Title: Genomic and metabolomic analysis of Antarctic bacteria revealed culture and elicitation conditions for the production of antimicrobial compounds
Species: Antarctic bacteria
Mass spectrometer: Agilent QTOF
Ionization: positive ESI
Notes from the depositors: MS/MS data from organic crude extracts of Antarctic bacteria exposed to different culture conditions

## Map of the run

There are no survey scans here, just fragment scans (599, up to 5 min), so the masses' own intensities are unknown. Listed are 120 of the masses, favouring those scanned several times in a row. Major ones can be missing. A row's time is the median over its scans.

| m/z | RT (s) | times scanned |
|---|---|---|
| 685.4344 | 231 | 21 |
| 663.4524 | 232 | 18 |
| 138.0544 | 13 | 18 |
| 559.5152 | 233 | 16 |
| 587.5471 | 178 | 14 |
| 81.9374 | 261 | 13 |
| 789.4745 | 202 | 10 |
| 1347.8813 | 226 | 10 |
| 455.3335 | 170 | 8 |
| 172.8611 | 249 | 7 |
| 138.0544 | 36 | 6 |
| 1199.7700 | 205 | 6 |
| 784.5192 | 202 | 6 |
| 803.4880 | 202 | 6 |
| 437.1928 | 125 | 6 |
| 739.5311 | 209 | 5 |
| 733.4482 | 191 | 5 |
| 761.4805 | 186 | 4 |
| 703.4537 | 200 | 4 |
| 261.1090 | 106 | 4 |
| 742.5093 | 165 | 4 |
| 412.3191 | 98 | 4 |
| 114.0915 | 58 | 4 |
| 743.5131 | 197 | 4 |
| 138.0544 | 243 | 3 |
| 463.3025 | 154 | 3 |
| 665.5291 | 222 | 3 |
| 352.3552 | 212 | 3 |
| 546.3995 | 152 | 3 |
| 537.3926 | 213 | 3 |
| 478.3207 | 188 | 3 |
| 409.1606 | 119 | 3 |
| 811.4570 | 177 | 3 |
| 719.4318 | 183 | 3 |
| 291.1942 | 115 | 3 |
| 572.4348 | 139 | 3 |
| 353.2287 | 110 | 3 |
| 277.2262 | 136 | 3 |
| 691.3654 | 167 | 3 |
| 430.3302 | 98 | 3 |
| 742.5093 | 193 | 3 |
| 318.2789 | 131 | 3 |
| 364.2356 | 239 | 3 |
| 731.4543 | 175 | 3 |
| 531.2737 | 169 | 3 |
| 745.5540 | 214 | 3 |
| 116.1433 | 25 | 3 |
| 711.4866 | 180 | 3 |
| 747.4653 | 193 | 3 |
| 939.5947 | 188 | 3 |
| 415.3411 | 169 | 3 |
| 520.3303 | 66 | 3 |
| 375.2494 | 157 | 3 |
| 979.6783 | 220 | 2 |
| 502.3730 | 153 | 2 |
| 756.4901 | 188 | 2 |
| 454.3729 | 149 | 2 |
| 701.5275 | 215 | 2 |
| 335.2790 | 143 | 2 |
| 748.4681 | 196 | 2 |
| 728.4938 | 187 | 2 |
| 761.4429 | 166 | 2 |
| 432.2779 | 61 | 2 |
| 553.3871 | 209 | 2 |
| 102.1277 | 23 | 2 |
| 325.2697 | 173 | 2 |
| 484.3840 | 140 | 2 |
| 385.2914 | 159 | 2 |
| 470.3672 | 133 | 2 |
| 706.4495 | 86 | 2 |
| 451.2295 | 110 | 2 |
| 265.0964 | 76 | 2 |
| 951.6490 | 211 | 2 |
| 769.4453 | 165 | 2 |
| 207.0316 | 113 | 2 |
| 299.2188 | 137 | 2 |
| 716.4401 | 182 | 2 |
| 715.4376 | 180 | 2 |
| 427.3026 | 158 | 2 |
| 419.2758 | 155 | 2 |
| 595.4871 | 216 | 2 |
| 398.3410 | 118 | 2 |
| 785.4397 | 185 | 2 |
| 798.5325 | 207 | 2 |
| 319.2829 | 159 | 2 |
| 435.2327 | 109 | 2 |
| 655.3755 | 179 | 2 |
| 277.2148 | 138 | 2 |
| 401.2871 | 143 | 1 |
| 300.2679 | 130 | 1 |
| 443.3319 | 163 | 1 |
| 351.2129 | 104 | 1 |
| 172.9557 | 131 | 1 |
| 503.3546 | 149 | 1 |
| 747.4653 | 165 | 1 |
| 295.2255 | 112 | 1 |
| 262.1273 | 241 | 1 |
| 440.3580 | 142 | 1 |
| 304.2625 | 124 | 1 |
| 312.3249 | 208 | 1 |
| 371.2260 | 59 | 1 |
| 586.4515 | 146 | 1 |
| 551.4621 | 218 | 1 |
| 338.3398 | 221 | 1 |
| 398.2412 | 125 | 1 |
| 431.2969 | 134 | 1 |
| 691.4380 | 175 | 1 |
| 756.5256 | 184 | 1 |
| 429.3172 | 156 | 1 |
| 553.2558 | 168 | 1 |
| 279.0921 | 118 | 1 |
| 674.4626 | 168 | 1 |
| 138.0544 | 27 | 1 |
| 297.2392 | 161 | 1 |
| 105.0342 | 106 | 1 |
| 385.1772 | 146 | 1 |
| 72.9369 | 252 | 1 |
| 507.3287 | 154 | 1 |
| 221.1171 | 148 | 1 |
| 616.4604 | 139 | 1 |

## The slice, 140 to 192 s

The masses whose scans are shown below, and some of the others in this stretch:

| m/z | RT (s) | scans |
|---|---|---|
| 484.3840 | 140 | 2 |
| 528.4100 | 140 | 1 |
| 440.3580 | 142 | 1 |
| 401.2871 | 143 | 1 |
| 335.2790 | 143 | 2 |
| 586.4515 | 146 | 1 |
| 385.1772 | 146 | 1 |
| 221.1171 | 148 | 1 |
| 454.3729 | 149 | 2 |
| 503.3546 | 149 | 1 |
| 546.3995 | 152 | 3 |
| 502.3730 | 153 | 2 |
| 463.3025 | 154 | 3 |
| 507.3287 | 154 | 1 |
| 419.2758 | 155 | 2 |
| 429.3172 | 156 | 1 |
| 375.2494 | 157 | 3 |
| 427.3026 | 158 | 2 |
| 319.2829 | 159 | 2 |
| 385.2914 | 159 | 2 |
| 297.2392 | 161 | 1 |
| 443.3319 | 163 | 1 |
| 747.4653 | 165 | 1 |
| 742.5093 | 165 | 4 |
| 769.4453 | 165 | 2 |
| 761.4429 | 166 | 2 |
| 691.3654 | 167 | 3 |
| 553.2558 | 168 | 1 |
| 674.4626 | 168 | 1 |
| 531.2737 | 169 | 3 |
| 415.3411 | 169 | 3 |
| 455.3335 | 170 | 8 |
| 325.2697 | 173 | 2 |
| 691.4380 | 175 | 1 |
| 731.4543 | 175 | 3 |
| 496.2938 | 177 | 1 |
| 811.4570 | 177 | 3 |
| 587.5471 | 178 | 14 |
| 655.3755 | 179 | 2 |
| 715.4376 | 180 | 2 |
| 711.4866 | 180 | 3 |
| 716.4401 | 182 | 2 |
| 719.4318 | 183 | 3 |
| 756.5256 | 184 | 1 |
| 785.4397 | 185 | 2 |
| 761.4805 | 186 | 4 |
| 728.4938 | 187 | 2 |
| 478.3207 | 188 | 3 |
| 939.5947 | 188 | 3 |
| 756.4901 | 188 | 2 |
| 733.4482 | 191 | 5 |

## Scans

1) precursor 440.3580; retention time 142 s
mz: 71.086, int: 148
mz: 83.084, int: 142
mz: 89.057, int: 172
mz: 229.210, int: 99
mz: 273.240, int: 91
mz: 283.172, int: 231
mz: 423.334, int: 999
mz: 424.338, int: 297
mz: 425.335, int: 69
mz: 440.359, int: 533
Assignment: C22H50NO7+; most likely C22H46O7 as [M+NH4]+. No structure assigned. Confidence 0.93. Likely class: Organooxygen compounds. This scan alone may not settle the call.
Peak assignments:
440.359 C22H50NO7+ precursor
423.334 C22H47O7+ (loss of NH3)
283.172 C12H27O7+ (loss of C10H23N)
83.084 C6H11+
71.086 C5H11+
Structure candidates for C22H46O7 [M+NH4]+, most likely first:
CCCCCCCCCCOCCOCCOCCOCCOCCOCCO, p=0.41
CC(C)CCCCCCCOCCOCCOCCOCCOCCOCCO, p=0.05
not listed, p=0.54

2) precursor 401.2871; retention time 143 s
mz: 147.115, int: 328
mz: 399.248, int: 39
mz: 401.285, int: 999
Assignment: C20H42NaO6+; most likely C20H42O6 as [M+Na]+. No structure assigned. Confidence 0.80. Likely class: Organooxygen compounds. This ion alone may not settle the call.

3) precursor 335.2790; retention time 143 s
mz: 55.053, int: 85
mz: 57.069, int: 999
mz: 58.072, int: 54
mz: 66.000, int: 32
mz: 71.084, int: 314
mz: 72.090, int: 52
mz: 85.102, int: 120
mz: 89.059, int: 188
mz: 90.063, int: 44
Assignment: C18H39O5+; most likely C18H38O5 as [M+H]+. No structure assigned. Confidence 0.98. Likely class: Organooxygen compounds.
Peak assignments:
85.102 C6H13+
71.084 C5H11+
57.069 C4H9+
55.053 C4H7+
Structure candidates for C18H38O5 [M+H]+, most likely first:
2-[2-[2-(2-decoxyethoxy)ethoxy]ethoxy]ethanol, CCCCCCCCCCOCCOCCOCCOCCO, p=0.46
2-[2-[2-[2-(3-methylnonoxy)ethoxy]ethoxy]ethoxy]ethanol, CCCCCCC(C)CCOCCOCCOCCOCCO, p=0.06
not listed, p=0.48

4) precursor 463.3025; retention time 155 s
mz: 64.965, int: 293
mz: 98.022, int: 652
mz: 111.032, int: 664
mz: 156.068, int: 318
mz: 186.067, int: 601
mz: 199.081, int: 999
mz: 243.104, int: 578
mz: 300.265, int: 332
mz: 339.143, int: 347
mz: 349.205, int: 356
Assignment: Best ion formula, uncertain: C25H44NaO6+. This scan alone may not settle the call.

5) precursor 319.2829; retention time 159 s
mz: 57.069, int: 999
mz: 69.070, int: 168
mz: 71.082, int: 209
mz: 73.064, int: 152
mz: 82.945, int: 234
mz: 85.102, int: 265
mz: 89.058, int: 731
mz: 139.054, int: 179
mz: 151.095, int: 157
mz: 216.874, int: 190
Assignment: C18H39O4+; most likely C18H38O4 as [M+H]+. No structure assigned. Confidence 0.95. Likely class: Organooxygen compounds.
Peak assignments:
151.095 C6H15O4+ (loss of C12H24)
85.102 C6H13+
73.064 C4H9O+
69.070 C5H9+
57.069 C4H9+
Structure candidates for C18H38O4 [M+H]+, most likely first:
Triethylene Glycol Monododecyl Ether, CCCCCCCCCCCCOCCOCCOCCO, p=0.36
2-[2-[2-(2-methylundecoxy)ethoxy]ethoxy]ethanol, CCCCCCCCCC(C)COCCOCCOCCO, p=0.07
2-[2-[2-(7-methylundecoxy)ethoxy]ethoxy]ethanol, CCCCC(C)CCCCCCOCCOCCOCCO, p=0.05
2-[2-[2-(3-methylundecoxy)ethoxy]ethoxy]ethanol, CCCCCCCCC(C)CCOCCOCCOCCO, p=0.04
2-[2-[2-(2-ethyldecoxy)ethoxy]ethoxy]ethanol, CCCCCCCCC(CC)COCCOCCOCCO, p=0.04
not listed, p=0.44

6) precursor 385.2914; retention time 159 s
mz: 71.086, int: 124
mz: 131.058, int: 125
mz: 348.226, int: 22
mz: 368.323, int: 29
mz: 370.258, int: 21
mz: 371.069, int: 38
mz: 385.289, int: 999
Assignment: Best ion formula, uncertain: C20H42NaO5+. This ion alone may not settle the call.

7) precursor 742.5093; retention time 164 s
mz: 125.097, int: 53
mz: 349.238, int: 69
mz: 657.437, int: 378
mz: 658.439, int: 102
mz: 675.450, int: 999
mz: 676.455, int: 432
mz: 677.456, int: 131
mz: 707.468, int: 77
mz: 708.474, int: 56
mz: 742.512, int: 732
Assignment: Tentatively Nigericin, COC1CC(CC2CCC(C)C(C(C)C(=O)O)O2)OC2(OC(C)(C3CCC(C)(C4OC(C5OC(O)(CO)C(C)CC5C)CC4C)O3)CC2C)C1C (C40H68O11, [M+NH4]+). Confidence 0.54.
Peak assignments:
742.512 C40H72NO11+ precursor
707.468 C40H67O10+ (loss of H2O + NH3)
675.450 C39H63O9+
657.437 C39H61O8+
349.238 C21H33O4+
125.097 C8H13O+
Structure candidates for C40H68O11 [M+NH4]+, most likely first:
Nigericin, COC1CC(CC2CCC(C)C(C(C)C(=O)O)O2)OC2(OC(C)(C3CCC(C)(C4OC(C5OC(O)(CO)C(C)CC5C)CC4C)O3)CC2C)C1C, p=0.54
Abierixin, COC1CC(CC(O)CCC(C)C=C(C)C(=O)O)OC2(OC(C)(C3CCC(C)(C4OC(C5OC(O)(CO)C(C)CC5C)CC4C)O3)CC2C)C1C, p=0.18
not listed, p=0.28

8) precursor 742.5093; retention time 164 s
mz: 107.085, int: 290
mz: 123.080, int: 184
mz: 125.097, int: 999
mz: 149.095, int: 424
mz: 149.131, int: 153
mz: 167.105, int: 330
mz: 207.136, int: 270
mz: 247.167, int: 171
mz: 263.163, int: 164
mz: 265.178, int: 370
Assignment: Best ion formula, uncertain: C40H72NO11+. This scan alone may not settle the call. Confidence 0.83.
Peak assignments:
265.178 C16H25O3+
263.163 C16H23O3+
247.167 C16H23O2+
207.136 C13H19O2+
167.105 C10H15O2+
149.131 C11H17+
149.095 C10H13O+
125.097 C8H13O+
123.080 C8H11O+
107.085 C8H11+
Structure candidates for C40H68O11 [M+NH4]+, most likely first:
Nigericin, COC1CC(CC2CCC(C)C(C(C)C(=O)O)O2)OC2(OC(C)(C3CCC(C)(C4OC(C5OC(O)(CO)C(C)CC5C)CC4C)O3)CC2C)C1C, p=0.19
Abierixin, COC1CC(CC(O)CCC(C)C=C(C)C(=O)O)OC2(OC(C)(C3CCC(C)(C4OC(C5OC(O)(CO)C(C)CC5C)CC4C)O3)CC2C)C1C, p=0.03
not listed, p=0.78

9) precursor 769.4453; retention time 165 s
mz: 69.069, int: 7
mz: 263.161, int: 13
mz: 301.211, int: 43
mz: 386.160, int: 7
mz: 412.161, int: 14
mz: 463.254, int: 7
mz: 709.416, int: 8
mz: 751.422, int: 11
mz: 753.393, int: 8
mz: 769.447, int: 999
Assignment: Comes out with scan 7, and the two masses fit one molecule, C40H68O11, as [M+NH4]+ there and [M+2Na-H]+ here. Without that clue: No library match. No formula scored well. Small ions: 69.069 C5H9+.

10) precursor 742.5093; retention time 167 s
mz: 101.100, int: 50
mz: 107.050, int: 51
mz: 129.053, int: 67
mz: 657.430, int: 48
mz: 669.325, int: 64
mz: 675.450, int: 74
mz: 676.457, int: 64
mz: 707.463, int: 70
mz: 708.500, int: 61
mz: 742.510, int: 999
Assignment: Best ion formula, uncertain: C40H72NO11+. This scan alone may not settle the call.

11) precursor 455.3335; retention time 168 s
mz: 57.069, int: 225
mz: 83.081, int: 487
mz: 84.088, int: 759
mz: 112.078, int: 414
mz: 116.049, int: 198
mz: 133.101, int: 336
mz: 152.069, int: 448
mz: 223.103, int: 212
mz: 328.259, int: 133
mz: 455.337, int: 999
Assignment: Best ion formula, uncertain: C24H48NaO6+. This scan alone may not settle the call. Much of the strong signal is not assigned to this ion.

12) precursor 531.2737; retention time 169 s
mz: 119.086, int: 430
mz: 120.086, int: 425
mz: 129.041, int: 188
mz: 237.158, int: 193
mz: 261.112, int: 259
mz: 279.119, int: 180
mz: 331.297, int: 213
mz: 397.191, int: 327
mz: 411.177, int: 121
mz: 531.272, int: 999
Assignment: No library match. No formula scored well. Small ions: 119.086 C9H11+.

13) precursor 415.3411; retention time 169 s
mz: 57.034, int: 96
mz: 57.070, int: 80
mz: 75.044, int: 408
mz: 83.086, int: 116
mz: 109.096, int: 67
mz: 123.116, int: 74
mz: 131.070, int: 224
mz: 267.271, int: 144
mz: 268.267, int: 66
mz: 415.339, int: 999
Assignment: C24H47O5+; most likely C24H46O5 as [M+H]+. No structure assigned. Confidence 0.77.
Peak assignments:
415.339 C24H47O5+ precursor
131.070 C6H11O3+
123.116 C9H15+
83.086 C6H11+
75.044 C3H7O2+
57.070 C4H9+
57.034 C3H5O+

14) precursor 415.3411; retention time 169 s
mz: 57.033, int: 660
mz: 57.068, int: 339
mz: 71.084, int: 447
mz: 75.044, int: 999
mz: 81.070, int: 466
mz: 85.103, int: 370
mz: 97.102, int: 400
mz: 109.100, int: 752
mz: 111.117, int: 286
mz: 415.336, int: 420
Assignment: C24H47O5+; most likely C24H46O5 as [M+H]+. No structure assigned. Confidence 0.79. Likely class: Glycerolipids.
Peak assignments:
415.336 C24H47O5+ precursor
111.117 C8H15+
109.100 C8H13+
97.102 C7H13+
81.070 C6H9+
75.044 C3H7O2+
71.084 C5H11+
57.068 C4H9+
57.033 C3H5O+
Structure candidates for C24H48O6 [M+H-H2O]+, most likely first:
3-(2,3-Dihydroxypropoxy)-2-hydroxypropyl stearate, CCCCCCCCCCCCCCCCCC(=O)OCC(O)COCC(O)CO, p=0.11
[2-(2,3-dihydroxypropoxy)-3-hydroxypropyl] octadecanoate, CCCCCCCCCCCCCCCCCC(=O)OCC(CO)OCC(O)CO, p=0.03
not listed, p=0.86

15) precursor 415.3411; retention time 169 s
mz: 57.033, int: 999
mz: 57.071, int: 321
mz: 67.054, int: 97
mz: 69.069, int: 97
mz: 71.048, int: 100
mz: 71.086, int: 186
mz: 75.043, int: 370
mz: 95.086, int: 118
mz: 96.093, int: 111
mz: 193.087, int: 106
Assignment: C24H47O5+; most likely C24H46O5 as [M+H]+. No structure assigned. Confidence 0.77. Likely class: Glycerolipids.
Peak assignments:
95.086 C7H11+
75.043 C3H7O2+
71.086 C5H11+
71.048 C4H7O+
69.069 C5H9+
67.054 C5H7+
57.071 C4H9+
57.033 C3H5O+
Structure candidates for C24H48O6 [M+H-H2O]+, most likely first:
3-(2,3-Dihydroxypropoxy)-2-hydroxypropyl stearate, CCCCCCCCCCCCCCCCCC(=O)OCC(O)COCC(O)CO, p=0.11
[2-(2,3-dihydroxypropoxy)-3-hydroxypropyl] octadecanoate, CCCCCCCCCCCCCCCCCC(=O)OCC(CO)OCC(O)CO, p=0.03
not listed, p=0.86

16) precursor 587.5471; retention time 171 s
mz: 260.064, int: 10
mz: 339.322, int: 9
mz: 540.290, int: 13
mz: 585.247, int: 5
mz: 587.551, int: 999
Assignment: Best ion formula, uncertain: C36H72N2NaO2+. This ion alone may not settle the call.

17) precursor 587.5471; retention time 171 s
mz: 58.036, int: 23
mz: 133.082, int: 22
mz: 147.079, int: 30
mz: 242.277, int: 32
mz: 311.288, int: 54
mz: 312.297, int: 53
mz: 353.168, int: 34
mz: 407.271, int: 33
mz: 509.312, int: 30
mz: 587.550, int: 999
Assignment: Composition C36H72N2NaO2+; not identified further. This ion alone may not settle the call.

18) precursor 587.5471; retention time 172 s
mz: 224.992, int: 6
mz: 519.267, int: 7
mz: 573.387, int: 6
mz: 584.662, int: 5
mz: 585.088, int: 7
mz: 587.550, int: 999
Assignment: Composition C36H72N2NaO2+; not identified further. This ion alone may not settle the call.

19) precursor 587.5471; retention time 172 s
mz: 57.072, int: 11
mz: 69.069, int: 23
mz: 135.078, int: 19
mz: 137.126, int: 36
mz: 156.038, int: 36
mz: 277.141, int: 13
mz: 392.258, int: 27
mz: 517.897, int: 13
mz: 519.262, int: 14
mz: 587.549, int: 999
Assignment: Best ion formula, uncertain: C36H72N2NaO2+. This ion alone may not settle the call.

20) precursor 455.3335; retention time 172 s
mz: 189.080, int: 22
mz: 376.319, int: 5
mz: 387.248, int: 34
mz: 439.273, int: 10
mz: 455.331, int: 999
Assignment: Best ion formula, uncertain: C24H48NaO6+. This scan alone may not settle the call.

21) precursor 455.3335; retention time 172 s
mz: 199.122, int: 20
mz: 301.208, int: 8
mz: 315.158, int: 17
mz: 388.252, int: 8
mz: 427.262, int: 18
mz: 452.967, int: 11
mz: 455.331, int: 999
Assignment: Best ion formula, uncertain: C24H48NaO6+. This scan alone may not settle the call.

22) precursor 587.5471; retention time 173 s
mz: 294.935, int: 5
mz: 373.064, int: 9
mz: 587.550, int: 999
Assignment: Composition C36H72N2NaO2+; not identified further. This ion alone may not settle the call.

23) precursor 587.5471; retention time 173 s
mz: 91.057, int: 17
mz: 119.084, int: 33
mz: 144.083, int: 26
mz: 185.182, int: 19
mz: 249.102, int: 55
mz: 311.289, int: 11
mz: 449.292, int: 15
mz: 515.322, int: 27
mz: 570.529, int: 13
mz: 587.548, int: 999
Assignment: Best ion formula, uncertain: C36H72N2NaO2+. This ion alone may not settle the call.

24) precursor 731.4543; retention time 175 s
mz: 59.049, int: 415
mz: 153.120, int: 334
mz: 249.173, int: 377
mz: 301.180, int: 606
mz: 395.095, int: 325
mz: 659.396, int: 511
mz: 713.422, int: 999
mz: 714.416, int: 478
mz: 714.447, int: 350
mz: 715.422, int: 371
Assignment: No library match. No formula scored well. Small ions: 59.049 C3H7O+.

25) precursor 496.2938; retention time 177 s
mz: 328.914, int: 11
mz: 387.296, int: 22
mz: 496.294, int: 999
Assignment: Best ion formula, uncertain: C28H44NNaO3P+. This ion alone may not settle the call.

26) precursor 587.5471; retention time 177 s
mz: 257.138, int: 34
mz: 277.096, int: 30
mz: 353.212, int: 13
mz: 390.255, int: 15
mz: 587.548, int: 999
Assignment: Best ion formula, uncertain: C36H72N2NaO2+. This ion alone may not settle the call.

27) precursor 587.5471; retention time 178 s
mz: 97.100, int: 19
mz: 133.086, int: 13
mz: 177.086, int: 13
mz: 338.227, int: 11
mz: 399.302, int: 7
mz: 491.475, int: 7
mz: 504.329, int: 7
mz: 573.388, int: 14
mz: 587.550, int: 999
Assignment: Best ion formula, uncertain: C36H72N2NaO2+. This ion alone may not settle the call.

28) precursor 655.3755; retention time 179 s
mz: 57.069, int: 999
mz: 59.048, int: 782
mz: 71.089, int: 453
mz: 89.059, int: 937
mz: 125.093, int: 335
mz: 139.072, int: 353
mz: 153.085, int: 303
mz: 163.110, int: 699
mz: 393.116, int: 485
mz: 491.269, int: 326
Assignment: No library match. No formula scored well. Small ions: 89.059 C4H9O2+, 59.048 C3H7O+, 57.069 C4H9+.

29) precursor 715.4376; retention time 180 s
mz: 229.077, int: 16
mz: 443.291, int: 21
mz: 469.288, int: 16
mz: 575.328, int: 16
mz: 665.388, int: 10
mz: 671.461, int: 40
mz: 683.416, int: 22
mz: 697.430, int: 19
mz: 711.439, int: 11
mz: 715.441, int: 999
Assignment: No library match. No formula scored well. Neutral losses: H2O to 697.430, CH4O to 683.416.

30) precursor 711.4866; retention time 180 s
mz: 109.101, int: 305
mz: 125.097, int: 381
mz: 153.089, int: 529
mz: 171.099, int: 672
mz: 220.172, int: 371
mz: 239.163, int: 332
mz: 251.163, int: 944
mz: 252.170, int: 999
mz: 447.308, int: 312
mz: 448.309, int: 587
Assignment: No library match. No formula scored well. Small ions: 109.101 C8H13+.

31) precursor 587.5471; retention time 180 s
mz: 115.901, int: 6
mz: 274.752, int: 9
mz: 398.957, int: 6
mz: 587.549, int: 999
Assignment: Best ion formula, uncertain: C36H72N2NaO2+. This ion alone may not settle the call.

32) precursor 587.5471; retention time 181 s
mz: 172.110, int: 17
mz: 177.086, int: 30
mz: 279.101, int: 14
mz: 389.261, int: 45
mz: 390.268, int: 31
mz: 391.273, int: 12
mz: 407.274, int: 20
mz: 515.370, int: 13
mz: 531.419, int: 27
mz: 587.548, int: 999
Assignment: Best ion formula, uncertain: C36H72N2NaO2+. This ion alone may not settle the call.

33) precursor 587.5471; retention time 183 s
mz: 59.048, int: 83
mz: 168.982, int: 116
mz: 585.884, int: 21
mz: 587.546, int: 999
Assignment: Best ion formula, uncertain: C36H72N2NaO2+. This ion alone may not settle the call.

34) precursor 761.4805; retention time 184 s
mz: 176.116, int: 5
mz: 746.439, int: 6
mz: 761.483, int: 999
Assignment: Composition C41H70NaO11+; not identified further. This ion alone may not settle the call.

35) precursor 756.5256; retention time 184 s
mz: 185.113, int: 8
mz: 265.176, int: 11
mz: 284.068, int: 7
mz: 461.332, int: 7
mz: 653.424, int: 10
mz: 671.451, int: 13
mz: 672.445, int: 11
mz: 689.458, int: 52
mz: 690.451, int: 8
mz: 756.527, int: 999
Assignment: Best ion formula, uncertain: C41H74NO11+. This scan alone may not settle the call. Confidence 0.78.
Peak assignments:
756.527 C41H74NO11+ precursor
690.451 C39H64NO9+
689.458 C40H65O9+
672.445 C39H62NO8+
671.451 C40H63O8+
653.424 C36H61O10+ (loss of C5H13NO)
284.068 C19H10NO2+

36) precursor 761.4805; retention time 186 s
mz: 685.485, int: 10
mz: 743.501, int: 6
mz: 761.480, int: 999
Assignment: Best ion formula, uncertain: C41H70NaO11+. This ion alone may not settle the call.

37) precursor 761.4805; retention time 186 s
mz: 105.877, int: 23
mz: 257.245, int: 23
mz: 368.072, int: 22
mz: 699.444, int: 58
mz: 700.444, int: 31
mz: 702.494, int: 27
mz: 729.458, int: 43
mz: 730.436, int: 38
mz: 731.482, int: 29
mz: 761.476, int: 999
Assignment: Composition C41H70NaO11+; not identified further. This ion alone may not settle the call.

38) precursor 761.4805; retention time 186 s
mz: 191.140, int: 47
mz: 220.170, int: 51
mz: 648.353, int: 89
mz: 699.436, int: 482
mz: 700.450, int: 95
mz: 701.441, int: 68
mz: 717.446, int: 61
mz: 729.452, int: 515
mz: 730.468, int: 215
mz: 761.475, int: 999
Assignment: Best ion formula, uncertain: C41H70NaO11+. This ion alone may not settle the call. Confidence 0.77.
Peak assignments:
761.475 C41H70NaO11+ precursor
729.452 C40H66NaO10+ (loss of CH4O)
717.446 C39H66NaO10+ (loss of C2H4O)
699.436 C39H64NaO9+ (loss of C2H6O2)
191.140 C11H20NaO+

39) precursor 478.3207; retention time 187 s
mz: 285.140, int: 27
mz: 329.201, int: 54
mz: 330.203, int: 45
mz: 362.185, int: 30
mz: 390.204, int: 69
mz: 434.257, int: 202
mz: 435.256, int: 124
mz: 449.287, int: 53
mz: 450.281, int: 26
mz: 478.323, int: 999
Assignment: Composition C33H40N3+; not identified further. This scan alone may not settle the call.

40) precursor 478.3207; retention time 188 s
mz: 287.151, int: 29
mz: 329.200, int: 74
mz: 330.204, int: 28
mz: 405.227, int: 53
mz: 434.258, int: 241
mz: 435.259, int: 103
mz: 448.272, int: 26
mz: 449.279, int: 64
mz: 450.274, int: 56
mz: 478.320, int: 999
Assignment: C33H40N3+; most likely C33H39N3 as [M+H]+. No structure assigned. Confidence 0.79.
Peak assignments:
478.320 C33H40N3+ precursor
448.272 C31H34N3+ (loss of C2H6)
434.258 C30H32N3+ (loss of C3H8)
405.227 C29H29N2+ (loss of C4H11N)
329.200 C23H25N2+ (loss of C10H15N)
287.151 C20H19N2+ (loss of C13H21N)
Structure candidates, most likely first:
CCN=C1C=CC(=C(c2ccc(N(CC)CC)cc2)c2ccc(N(CC)CC)cc2)c2ccccc21 as [M+H]+, p=0.38
cascade blue, CCNc1cc(C(=C2C=CC(=[N+](CC)CC)C=C2)c2ccc(N(CC)CC)cc2)cc2ccccc12 as [M]+, p=0.13
not listed, p=0.49

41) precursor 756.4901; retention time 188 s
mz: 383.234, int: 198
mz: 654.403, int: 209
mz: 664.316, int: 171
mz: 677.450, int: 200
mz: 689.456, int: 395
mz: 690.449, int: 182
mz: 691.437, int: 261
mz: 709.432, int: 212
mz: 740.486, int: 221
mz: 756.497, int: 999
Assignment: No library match. Tentative formulas, best first: C40H70NO12+ 0.09.

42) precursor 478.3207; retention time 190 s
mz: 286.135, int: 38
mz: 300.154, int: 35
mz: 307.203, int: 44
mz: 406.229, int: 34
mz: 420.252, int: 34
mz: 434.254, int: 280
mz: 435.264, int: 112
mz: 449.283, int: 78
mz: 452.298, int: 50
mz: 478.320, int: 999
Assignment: Best ion formula, uncertain: C33H40N3+. Confidence 0.81.
Peak assignments:
478.320 C33H40N3+ precursor
434.254 C30H32N3+ (loss of C3H8)
406.229 C28H28N3+ (loss of C5H12)
286.135 C19H16N3+ (loss of C14H24)
Structure candidates, most likely first:
CCN=C1C=CC(=C(c2ccc(N(CC)CC)cc2)c2ccc(N(CC)CC)cc2)c2ccccc21 as [M+H]+, p=0.48
cascade blue, CCNc1cc(C(=C2C=CC(=[N+](CC)CC)C=C2)c2ccc(N(CC)CC)cc2)cc2ccccc12 as [M]+, p=0.05
CCN=C1C=CC(=C(c2ccc(N(CC)CC)cc2)c2cccc(N(CC)CC)c2)c2ccccc21 as [M+H]+, p=0.03
not listed, p=0.44

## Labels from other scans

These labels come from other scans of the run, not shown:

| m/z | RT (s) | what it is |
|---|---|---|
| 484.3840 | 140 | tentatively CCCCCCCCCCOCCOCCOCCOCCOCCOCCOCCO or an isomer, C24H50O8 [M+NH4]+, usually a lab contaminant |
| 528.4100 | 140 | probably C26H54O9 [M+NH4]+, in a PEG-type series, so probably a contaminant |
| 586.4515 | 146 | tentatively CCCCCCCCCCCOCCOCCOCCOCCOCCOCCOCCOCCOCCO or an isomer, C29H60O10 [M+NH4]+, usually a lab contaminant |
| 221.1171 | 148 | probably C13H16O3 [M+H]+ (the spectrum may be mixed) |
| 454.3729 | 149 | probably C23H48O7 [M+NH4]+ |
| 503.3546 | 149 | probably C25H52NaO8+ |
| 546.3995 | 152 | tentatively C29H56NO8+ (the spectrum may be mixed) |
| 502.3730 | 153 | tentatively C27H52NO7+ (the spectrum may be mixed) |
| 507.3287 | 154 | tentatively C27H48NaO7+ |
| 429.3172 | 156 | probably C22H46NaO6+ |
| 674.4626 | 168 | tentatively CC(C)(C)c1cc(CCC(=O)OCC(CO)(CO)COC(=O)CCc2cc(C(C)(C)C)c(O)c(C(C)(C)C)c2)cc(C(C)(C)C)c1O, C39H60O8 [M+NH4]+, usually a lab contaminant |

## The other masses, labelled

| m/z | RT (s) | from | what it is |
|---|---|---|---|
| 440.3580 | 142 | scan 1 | probably C22H46O7 [M+NH4]+, in a PEG-type series, so probably a contaminant |
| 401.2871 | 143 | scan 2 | probably C20H42O6 [M+Na]+ |
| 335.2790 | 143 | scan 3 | probably C18H38O5 [M+H]+ |
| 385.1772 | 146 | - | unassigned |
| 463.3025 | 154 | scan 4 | tentatively C25H44NaO6+ |
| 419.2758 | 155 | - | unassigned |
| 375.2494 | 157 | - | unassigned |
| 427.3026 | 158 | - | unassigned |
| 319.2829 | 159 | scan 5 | probably C18H38O4 [M+H]+ |
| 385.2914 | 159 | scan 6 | tentatively C20H42NaO5+ |
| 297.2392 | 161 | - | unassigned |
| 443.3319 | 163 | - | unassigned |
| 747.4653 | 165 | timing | probably [M+Na]+ of the molecule that gives 742.5093 (tentatively Nigericin) |
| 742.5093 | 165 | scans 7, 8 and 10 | tentatively Nigericin, C40H68O11 [M+NH4]+ |
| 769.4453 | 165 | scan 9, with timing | probably [M+2Na-H]+ of the molecule that gives 742.5093 (tentatively Nigericin) |
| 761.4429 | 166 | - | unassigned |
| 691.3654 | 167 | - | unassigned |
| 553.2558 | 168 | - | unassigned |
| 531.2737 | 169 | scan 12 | unassigned |
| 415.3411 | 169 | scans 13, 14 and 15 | probably C24H46O5 [M+H]+ |
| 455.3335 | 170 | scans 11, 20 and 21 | tentatively C24H48NaO6+ (the spectrum may be mixed) |
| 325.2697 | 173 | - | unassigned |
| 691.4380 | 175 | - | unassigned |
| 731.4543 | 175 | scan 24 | unassigned |
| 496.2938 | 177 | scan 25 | tentatively C28H44NNaO3P+ |
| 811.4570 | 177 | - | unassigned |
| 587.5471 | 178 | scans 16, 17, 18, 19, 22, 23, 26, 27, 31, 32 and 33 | tentatively C36H72N2NaO2+ |
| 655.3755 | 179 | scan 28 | unassigned |
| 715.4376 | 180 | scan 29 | unassigned |
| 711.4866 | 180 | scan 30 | unassigned |
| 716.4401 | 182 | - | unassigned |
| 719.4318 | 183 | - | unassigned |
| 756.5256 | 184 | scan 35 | tentatively C41H74NO11+ |
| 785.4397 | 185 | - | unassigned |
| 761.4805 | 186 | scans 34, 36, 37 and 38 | probably C41H70NaO11+ |
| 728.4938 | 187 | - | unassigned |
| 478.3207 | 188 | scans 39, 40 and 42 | probably C33H39N3 [M+H]+ |
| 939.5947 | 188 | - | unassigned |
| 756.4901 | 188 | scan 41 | unassigned |
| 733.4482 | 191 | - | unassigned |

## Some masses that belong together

- At 165 s, 3 masses probably come from one molecule, tentatively Nigericin (C40H68O11): 742.5093 [M+NH4]+, 747.4653 [M+Na]+ and 769.4453 [M+2Na-H]+.